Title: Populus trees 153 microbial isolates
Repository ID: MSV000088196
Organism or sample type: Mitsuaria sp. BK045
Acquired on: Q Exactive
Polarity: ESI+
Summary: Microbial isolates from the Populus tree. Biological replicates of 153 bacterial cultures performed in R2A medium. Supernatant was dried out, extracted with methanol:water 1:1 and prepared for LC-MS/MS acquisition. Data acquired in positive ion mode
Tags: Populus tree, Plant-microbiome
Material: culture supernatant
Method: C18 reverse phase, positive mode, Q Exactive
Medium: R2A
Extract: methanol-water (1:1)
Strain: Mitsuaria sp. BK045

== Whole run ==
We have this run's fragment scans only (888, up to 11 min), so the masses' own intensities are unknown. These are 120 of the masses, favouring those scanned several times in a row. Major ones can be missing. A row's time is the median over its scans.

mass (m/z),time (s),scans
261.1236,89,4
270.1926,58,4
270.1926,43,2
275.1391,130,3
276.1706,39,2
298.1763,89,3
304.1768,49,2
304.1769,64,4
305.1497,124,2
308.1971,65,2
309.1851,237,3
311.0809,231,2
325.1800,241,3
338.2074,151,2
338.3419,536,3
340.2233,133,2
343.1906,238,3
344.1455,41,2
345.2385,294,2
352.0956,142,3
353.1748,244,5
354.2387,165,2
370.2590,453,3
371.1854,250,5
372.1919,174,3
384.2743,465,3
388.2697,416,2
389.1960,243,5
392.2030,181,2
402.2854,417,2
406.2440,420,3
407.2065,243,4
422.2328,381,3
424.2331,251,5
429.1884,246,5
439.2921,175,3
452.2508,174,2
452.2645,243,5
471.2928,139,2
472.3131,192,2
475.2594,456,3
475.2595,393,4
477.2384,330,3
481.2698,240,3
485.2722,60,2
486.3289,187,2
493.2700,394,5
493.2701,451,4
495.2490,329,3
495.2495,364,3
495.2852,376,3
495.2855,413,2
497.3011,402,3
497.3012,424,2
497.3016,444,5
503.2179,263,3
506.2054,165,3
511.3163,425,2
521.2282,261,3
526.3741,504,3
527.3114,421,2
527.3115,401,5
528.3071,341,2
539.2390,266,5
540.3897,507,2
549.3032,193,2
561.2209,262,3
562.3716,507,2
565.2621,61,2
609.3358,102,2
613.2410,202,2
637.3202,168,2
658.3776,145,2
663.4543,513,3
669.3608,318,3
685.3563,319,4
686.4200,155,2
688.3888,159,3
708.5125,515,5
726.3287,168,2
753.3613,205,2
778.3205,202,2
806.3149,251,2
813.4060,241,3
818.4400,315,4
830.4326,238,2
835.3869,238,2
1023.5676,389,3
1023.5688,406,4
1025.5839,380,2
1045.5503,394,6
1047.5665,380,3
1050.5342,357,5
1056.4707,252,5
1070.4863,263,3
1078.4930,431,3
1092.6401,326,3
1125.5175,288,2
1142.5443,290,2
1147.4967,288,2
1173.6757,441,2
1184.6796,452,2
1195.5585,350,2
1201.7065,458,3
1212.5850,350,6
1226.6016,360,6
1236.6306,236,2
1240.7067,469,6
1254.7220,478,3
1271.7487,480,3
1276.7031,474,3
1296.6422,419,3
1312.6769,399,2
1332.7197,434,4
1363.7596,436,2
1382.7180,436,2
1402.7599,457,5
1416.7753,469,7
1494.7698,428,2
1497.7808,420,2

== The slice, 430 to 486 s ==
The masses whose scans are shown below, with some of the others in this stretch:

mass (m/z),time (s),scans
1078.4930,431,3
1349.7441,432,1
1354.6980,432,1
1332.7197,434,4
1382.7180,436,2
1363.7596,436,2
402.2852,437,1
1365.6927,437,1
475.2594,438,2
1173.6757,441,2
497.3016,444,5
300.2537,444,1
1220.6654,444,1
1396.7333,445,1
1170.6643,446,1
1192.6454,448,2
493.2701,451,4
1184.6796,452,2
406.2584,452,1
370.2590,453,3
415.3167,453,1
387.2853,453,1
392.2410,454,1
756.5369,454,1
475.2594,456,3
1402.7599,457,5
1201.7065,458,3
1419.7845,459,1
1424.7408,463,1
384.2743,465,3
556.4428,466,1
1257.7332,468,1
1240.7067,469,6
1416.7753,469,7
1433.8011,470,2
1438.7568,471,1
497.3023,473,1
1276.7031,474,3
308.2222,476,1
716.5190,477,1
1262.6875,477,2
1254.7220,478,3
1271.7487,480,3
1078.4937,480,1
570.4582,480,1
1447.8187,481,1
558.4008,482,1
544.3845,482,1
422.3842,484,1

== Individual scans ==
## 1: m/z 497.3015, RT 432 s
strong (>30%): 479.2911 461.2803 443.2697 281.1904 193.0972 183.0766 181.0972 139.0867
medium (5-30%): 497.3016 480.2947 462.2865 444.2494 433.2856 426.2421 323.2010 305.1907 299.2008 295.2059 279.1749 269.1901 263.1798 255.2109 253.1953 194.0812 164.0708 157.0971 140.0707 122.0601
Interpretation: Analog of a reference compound (CCC1C(C)CC2C3CC4=CCC(=O)c5c(O)[nH]c(c5O)CCCNC(=O)C=CCC4C3C3OC3C12); mass difference +2.0157, +H2. Ion C29H41N2O5+, neutral C29H40N2O5. The scaffold is a hypothesis.
Annotated peaks:
  497.3016 C29H41N2O5+ precursor
  479.2911 C29H39N2O4+ (H2O lost)
  461.2803 C29H37N2O3+ (2 H2O lost)
  443.2697 C29H35N2O2+ (3 H2O lost)
  433.2856 C28H37N2O2+ (CH2O2 + H2O lost)
  323.2010 C22H27O2+ (C7H14N2O3 lost)
  305.1907 C22H25O+ (C7H16N2O4 lost)
  299.2008 C20H27O2+ (C9H14N2O3 lost)
  295.2059 C21H27O+
  281.1904 C20H25O+
  279.1749 C20H23O+
  269.1901 C19H25O+
  263.1798 C20H23+
  253.1953 C19H25+
  194.0812 C10H12NO3+
  193.0972 C10H13N2O2+
  183.0766 C8H11N2O3+
  181.0972 C9H13N2O2+
  164.0708 C9H10NO2+
  157.0971 C7H13N2O2+
  140.0707 C7H10NO2+
  139.0867 C7H11N2O+
  122.0601 C7H8NO+

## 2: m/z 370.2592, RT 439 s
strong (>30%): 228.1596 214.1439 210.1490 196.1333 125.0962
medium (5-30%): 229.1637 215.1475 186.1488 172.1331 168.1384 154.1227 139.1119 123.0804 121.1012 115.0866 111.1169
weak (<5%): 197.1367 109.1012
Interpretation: Tentative composition C20H36NO5+.
Annotated peaks:
  228.1596 C12H22NO3+ (C8H14O2 lost)
  214.1439 C11H20NO3+ (C9H16O2 lost)
  210.1490 C12H20NO2+ (C8H16O3 lost)
  196.1333 C11H18NO2+ (C9H18O3 lost)
  186.1488 C10H20NO2+ (C10H16O3 lost)
  172.1331 C9H18NO2+ (C11H18O3 lost)
  168.1384 C10H18NO+
  154.1227 C9H16NO+
  139.1119 C9H15O+
  125.0962 C8H13O+
  123.0804 C8H11O+
  121.1012 C9H13+
  111.1169 C8H15+
  109.1012 C8H13+

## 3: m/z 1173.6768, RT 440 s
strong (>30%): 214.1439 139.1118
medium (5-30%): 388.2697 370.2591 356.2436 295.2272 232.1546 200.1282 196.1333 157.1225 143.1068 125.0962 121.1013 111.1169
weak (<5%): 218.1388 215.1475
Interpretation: Small ions: 157.1225 C9H17O2+, 143.1068 C8H15O2+, 139.1118 C9H15O+, 125.0962 C8H13O+, 121.1013 C9H13+, 111.1169 C8H15+.

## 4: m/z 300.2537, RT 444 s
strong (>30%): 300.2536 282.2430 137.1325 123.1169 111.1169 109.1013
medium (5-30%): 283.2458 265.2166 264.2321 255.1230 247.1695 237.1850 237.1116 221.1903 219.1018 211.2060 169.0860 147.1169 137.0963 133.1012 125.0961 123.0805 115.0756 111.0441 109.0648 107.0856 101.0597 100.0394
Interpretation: Ion C17H34NO3+, likely [M+H]+ of C17H33NO3; structure open.
Annotated peaks:
  300.2536 C17H34NO3+ precursor
  282.2430 C17H32NO2+ (H2O lost)
  265.2166 C17H29O2+ (H2O + NH3 lost)
  264.2321 C17H30NO+ (2 H2O lost)
  237.1850 C15H25O2+
  221.1903 C15H25O+
  211.2060 C14H27O+ (C3H7NO2 lost)
  147.1169 C11H15+
  137.1325 C10H17+ (C7H17NO3 lost)
  137.0963 C9H13O+
  133.1012 C10H13+
  125.0961 C8H13O+ (C9H21NO2 lost)
  123.1169 C9H15+ (C8H19NO3 lost)
  123.0805 C8H11O+
  115.0756 C6H11O2+ (C11H23NO lost)
  111.1169 C8H15+ (C9H19NO3 lost)
  111.0441 C6H7O2+
  109.1013 C8H13+ (C9H21NO3 lost)
  109.0648 C7H9O+
  107.0856 C8H11+
  101.0597 C5H9O2+ (C12H25NO lost)
  100.0394 C4H6NO2+

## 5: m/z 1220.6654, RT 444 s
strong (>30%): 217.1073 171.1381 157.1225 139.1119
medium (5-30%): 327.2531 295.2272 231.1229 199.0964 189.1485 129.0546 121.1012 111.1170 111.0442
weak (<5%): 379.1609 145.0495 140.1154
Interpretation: Small ions: 171.1381 C10H19O2+, 157.1225 C9H17O2+, 139.1119 C9H15O+, 129.0546 C6H9O3+, 121.1012 C9H13+, 111.1170 C8H15+, 111.0442 C6H7O2+.

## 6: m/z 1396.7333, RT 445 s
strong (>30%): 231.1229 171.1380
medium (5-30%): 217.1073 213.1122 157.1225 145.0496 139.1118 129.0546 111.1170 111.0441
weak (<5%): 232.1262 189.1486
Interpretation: Small ions: 171.1380 C10H19O2+, 157.1225 C9H17O2+, 139.1118 C9H15O+, 129.0546 C6H9O3+, 111.1170 C8H15+, 111.0441 C6H7O2+.

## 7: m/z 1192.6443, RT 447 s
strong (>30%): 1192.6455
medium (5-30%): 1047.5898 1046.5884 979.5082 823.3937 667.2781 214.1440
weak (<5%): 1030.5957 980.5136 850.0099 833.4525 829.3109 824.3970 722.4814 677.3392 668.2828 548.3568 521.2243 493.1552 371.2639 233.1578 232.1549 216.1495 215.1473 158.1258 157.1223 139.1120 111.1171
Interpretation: Losses from the precursor: C6H10O4 to 1046.5884. Small ions: 157.1223 C9H17O2+, 139.1120 C9H15O+, 111.1171 C8H15+.

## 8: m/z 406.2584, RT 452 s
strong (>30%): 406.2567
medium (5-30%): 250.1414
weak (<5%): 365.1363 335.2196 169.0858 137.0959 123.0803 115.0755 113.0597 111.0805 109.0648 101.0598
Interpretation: Small ions: 123.0803 C8H11O+, 115.0755 C6H11O2+, 113.0597 C6H9O2+, 111.0805 C7H11O+, 109.0648 C7H9O+, 101.0598 C5H9O2+.

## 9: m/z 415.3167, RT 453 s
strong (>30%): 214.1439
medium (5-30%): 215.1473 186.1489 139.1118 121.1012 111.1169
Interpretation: Tentative composition C22H43N2O5+.
Annotated peaks:
  214.1439 C11H20NO3+
  186.1489 C10H20NO2+
  139.1118 C9H15O+
  121.1012 C9H13+
  111.1169 C8H15+

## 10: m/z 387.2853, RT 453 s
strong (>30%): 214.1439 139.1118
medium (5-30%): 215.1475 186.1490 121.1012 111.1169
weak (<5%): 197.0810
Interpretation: Tentative composition C20H39N2O5+.
Chance of each structure for C20H38N2O5 [M+H]+:
  CCC(C)C(OC(=O)C(N)C(C)C)C(=O)NC(C(=O)OC(C)(C)C)C(C)C: 17%
  not listed: 83%
Annotated peaks:
  214.1439 C11H20NO3+ (C9H19NO2 lost)
  197.0810 C10H13O4+
  186.1490 C10H20NO2+
  139.1118 C9H15O+
  121.1012 C9H13+
  111.1169 C8H15+

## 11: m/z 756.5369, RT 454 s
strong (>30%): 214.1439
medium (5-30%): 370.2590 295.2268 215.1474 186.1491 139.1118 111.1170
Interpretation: Small ions: 139.1118 C9H15O+, 111.1170 C8H15+.

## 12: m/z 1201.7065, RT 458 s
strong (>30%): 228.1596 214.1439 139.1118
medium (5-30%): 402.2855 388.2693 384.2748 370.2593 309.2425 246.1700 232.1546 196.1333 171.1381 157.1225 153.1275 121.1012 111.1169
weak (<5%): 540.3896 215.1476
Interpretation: Tentative composition C54H97N12O18+.
Annotated peaks:
  388.2693 C20H38NO6+
  309.2425 C19H33O3+
  246.1700 C12H24NO4+
  232.1546 C11H22NO4+
  228.1596 C12H22NO3+
  214.1439 C11H20NO3+
  196.1333 C11H18NO2+
  171.1381 C10H19O2+
  157.1225 C9H17O2+
  153.1275 C10H17O+
  139.1118 C9H15O+
  121.1012 C9H13+
  111.1169 C8H15+

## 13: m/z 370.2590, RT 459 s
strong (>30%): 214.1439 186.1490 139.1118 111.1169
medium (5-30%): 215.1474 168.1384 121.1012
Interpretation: Composition C20H36NO5+; not identified further.
Annotated peaks:
  214.1439 C11H20NO3+ (C9H16O2 lost)
  186.1490 C10H20NO2+ (C10H16O3 lost)
  168.1384 C10H18NO+
  139.1118 C9H15O+
  121.1012 C9H13+
  111.1169 C8H15+

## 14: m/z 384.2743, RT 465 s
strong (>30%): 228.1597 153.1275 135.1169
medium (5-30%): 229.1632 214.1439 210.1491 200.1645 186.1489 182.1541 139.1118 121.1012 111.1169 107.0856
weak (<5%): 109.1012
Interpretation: Tentative composition C21H38NO5+.
Annotated peaks:
  228.1597 C12H22NO3+ (C9H16O2 lost)
  214.1439 C11H20NO3+ (C10H18O2 lost)
  210.1491 C12H20NO2+ (C9H18O3 lost)
  200.1645 C11H22NO2+ (C10H16O3 lost)
  186.1489 C10H20NO2+ (C11H18O3 lost)
  182.1541 C11H20NO+
  153.1275 C10H17O+
  139.1118 C9H15O+
  135.1169 C10H15+
  121.1012 C9H13+
  111.1169 C8H15+
  109.1012 C8H13+
  107.0856 C8H11+

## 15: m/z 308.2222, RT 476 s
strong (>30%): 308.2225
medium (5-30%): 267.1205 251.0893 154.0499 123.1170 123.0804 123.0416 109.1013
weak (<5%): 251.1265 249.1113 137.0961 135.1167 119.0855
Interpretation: Tentative composition C18H30NO3+.
Annotated peaks:
  308.2225 C18H30NO3+ precursor
  154.0499 C7H8NO3+ (C11H22 lost)
  137.0961 C9H13O+ (C9H17NO2 lost)
  135.1167 C10H15+ (C8H15NO3 lost)
  123.1170 C9H15+ (C9H15NO3 lost)
  123.0804 C8H11O+ (C10H19NO2 lost)
  119.0855 C9H11+ (C9H19NO3 lost)
  109.1013 C8H13+ (C10H17NO3 lost)

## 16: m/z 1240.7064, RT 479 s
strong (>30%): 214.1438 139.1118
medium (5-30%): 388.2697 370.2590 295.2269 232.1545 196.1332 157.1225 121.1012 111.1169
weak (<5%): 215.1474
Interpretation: Small ions: 157.1225 C9H17O2+, 139.1118 C9H15O+, 121.1012 C9H13+, 111.1169 C8H15+.

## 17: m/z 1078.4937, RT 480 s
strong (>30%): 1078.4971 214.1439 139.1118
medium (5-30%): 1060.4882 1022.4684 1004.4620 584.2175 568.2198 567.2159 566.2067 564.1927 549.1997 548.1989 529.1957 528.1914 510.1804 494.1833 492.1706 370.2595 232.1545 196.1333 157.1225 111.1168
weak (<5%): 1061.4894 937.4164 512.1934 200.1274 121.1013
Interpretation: Small ions: 157.1225 C9H17O2+, 139.1118 C9H15O+, 121.1013 C9H13+, 111.1168 C8H15+.

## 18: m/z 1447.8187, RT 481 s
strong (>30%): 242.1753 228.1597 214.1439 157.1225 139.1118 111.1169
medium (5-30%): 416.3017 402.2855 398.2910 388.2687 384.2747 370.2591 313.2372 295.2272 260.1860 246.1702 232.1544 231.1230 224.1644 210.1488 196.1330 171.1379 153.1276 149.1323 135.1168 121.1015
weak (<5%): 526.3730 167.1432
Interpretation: Small ions: 171.1379 C10H19O2+, 157.1225 C9H17O2+, 153.1276 C10H17O+, 149.1323 C11H17+, 139.1118 C9H15O+, 135.1168 C10H15+, 121.1015 C9H13+, 111.1169 C8H15+.

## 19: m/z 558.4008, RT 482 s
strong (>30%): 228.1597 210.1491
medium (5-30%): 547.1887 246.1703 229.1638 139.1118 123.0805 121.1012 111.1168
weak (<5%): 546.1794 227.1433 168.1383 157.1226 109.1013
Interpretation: Ranked ion formulas (unconfirmed): C30H56NO8+, score 0.57. Under C30H56NO8+: fragments: 246.1703 C12H24NO4+, 228.1597 C12H22NO3+, 227.1433 C16H19O+, 210.1491 C12H20NO2+, 168.1383 C10H18NO+, 157.1226 C9H17O2+, 139.1118 C9H15O+, 123.0805 C8H11O+, 121.1012 C9H13+, 111.1168 C8H15+, 109.1013 C8H13+.

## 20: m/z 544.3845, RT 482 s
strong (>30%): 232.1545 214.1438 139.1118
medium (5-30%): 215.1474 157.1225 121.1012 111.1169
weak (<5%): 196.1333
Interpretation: Composition C29H54NO8+; not identified further. Class: Carboxylic acids and derivatives.
Annotated peaks:
  232.1545 C11H22NO4+
  214.1438 C11H20NO3+
  196.1333 C11H18NO2+
  157.1225 C9H17O2+
  139.1118 C9H15O+
  121.1012 C9H13+
  111.1169 C8H15+

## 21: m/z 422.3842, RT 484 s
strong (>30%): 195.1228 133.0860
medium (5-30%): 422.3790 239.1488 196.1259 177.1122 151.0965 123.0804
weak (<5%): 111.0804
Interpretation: Ion C23H52NO5+, likely [M+NH4]+ of C23H48O5; structure open.
Chance of each structure for C23H48O5 [M+NH4]+:
  2-[2-[2-(2-pentadecoxyethoxy)ethoxy]ethoxy]ethanol, CCCCCCCCCCCCCCCOCCOCCOCCOCCO: 48%
  not listed: 52%
Annotated peaks:
  195.1228 C8H19O5+
  151.0965 C6H15O4+
  123.0804 C8H11O+
  111.0804 C7H11O+

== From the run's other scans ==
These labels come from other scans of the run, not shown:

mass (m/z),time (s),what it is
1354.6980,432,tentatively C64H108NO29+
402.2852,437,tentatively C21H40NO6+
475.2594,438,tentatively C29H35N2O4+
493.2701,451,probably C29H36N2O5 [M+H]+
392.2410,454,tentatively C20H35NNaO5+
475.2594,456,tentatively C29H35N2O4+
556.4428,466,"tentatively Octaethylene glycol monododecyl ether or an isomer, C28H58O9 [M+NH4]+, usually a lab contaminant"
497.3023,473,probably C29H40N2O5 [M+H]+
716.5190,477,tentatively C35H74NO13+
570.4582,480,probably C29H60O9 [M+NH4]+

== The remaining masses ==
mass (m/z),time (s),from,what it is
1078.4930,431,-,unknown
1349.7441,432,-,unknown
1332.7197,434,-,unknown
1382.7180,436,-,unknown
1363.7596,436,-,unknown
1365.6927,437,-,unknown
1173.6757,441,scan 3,unknown
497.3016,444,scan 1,C29H41N2O5+
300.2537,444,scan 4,probably C17H33NO3 [M+H]+
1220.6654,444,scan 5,unknown
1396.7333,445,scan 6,unknown
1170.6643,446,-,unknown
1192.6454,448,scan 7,unknown
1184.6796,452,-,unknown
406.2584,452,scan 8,unknown
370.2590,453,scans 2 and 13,tentatively C20H36NO5+
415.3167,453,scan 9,tentatively C22H43N2O5+
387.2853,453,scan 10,tentatively C20H39N2O5+
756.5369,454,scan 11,unknown
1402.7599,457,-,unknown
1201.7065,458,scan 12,tentatively C54H97N12O18+
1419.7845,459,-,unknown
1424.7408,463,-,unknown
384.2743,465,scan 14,tentatively C21H38NO5+
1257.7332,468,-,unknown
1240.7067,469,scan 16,unknown
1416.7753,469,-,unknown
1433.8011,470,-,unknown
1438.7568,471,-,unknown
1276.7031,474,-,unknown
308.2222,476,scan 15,tentatively C18H30NO3+
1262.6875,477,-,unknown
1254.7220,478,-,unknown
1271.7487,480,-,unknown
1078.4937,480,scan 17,unknown
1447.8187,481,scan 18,unknown
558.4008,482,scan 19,unknown
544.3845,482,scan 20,C29H54NO8+
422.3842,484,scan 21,probably C23H48O5 [M+NH4]+